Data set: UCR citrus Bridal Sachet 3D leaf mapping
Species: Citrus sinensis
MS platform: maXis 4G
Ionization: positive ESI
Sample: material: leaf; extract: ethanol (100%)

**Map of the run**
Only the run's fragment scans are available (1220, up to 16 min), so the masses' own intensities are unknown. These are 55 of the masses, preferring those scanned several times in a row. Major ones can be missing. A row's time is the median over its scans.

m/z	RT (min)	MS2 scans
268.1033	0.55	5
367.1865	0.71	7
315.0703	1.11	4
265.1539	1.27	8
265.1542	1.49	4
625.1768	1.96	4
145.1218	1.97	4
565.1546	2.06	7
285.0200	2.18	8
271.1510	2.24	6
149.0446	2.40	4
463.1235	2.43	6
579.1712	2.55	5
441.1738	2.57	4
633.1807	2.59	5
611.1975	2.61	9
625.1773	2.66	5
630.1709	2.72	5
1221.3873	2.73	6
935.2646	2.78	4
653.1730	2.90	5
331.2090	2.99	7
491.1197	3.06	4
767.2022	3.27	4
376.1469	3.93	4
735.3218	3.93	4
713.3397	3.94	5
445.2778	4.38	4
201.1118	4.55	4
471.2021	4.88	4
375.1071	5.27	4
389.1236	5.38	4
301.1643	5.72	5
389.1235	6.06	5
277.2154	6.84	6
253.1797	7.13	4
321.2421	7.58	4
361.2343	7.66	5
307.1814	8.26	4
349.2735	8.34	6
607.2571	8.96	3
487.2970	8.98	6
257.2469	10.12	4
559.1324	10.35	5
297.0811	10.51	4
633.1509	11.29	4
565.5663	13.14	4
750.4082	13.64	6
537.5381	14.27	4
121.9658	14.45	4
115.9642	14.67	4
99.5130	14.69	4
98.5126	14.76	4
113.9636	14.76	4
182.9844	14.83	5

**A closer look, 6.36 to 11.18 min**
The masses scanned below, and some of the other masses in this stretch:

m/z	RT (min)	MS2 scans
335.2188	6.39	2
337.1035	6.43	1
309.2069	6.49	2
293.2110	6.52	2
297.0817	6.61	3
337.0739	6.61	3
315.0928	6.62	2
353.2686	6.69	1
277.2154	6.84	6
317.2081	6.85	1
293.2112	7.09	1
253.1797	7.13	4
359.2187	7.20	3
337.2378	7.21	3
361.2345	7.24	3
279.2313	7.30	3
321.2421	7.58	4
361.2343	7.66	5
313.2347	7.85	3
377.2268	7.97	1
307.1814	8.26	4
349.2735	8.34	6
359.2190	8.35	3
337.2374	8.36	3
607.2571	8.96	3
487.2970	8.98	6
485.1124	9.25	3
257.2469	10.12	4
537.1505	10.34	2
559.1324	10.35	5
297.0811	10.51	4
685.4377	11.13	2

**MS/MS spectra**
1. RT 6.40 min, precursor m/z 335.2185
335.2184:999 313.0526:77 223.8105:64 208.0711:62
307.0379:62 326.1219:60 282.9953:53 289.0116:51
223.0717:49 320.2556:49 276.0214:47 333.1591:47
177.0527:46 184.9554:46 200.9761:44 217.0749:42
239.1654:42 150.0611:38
Ion formula probably C18H32NaO4+. This scan alone may not settle the call.

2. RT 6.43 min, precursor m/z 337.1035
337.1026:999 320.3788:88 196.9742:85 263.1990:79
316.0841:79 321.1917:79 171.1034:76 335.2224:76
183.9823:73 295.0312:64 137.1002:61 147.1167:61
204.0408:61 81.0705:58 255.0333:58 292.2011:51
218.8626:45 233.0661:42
Ion formula probably C18H18NaO5+. Another ion of the same compound would help confirm this.

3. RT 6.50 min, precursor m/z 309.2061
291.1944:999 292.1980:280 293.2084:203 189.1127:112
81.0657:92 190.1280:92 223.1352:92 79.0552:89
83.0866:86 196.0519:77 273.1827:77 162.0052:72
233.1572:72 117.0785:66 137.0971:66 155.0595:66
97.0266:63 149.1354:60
Neutral losses: H2O to 291.1944. Assigned product ions: 291.1944 C18H27O3+, 189.1127 C9H17O4+, 79.0552 C6H7+. Ion formula probably C18H29O4+.

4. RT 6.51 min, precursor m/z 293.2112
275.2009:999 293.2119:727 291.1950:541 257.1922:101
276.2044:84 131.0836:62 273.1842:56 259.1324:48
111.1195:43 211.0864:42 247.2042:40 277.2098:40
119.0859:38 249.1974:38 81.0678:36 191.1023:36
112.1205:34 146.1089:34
Neutral losses: H2O to 275.2009. Fragments: 275.2009 C18H27O2+, 131.0836 C10H11+. Ion C18H29O3+, likely [M+H]+ of C18H28O3; structure open.

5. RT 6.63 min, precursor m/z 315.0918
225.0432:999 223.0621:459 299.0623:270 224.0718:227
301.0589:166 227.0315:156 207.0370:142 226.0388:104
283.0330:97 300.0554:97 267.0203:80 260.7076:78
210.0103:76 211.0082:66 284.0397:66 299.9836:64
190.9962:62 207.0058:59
Likely siloxane background ion. This scan alone may not settle the call.

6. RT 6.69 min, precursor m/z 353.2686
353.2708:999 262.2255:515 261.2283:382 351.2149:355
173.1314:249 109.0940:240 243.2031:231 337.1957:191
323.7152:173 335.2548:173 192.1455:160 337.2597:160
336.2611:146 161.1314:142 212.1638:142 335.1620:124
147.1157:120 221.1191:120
Neutral losses: H2O to 335.2548. Ion formula probably C21H37O4+. This scan alone may not settle the call. Much of the strong signal is not assigned to this ion.

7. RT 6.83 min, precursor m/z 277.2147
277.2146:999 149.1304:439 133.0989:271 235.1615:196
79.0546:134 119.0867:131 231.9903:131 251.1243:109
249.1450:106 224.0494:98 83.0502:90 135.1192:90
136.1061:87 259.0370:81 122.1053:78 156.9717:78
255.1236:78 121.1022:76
The ion is C18H29O2+. This scan alone may not settle the call.

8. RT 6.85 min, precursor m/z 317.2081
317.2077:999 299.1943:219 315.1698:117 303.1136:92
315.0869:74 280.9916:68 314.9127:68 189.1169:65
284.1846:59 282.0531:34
Ion formula probably C20H29O3+. This scan alone may not settle the call.

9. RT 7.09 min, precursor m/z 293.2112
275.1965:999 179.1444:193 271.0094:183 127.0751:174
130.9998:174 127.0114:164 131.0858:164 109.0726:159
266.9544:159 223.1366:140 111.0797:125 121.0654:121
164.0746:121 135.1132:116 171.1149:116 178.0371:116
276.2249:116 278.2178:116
The ion is C18H29O3+. This scan alone may not settle the call. Much of the strong signal is not assigned to this ion.

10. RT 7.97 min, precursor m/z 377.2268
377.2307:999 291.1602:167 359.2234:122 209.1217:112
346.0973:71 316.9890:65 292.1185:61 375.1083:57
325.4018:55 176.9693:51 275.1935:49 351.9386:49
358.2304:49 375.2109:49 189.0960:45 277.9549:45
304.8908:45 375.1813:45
Ion formula probably C20H34NaO5+. This scan alone may not settle the call.

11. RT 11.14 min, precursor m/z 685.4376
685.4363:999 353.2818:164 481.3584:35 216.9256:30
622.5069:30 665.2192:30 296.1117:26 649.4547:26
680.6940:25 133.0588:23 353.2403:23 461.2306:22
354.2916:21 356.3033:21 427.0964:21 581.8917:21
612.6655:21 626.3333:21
Neutral losses: HCl to 649.4547. No formula scored well. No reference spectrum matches.

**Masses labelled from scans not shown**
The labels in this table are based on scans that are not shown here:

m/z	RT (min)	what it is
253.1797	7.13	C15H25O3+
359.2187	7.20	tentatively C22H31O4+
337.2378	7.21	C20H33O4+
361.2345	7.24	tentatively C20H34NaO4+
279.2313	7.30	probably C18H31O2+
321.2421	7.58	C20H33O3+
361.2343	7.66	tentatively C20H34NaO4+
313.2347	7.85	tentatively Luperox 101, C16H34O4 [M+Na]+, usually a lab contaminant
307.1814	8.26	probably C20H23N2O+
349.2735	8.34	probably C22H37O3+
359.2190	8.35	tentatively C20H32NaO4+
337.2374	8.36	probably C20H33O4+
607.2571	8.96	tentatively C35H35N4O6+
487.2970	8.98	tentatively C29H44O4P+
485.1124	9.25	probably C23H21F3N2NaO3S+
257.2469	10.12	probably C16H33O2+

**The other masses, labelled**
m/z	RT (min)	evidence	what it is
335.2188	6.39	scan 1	tentatively C18H32NaO4+
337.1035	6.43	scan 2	tentatively C18H18NaO5+
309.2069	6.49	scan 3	tentatively C18H29O4+
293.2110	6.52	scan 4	probably C18H28O3 [M+H]+
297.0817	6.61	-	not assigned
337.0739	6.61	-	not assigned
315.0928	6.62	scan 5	probably a siloxane background ion
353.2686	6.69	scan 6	tentatively C21H37O4+ (the spectrum may be mixed)
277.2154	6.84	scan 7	probably C18H29O2+
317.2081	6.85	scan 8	tentatively C20H29O3+
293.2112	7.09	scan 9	probably C18H29O3+ (the spectrum may be mixed)
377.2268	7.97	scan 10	tentatively C20H34NaO5+
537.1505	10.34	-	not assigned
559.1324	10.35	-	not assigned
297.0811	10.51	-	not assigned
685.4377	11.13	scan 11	not assigned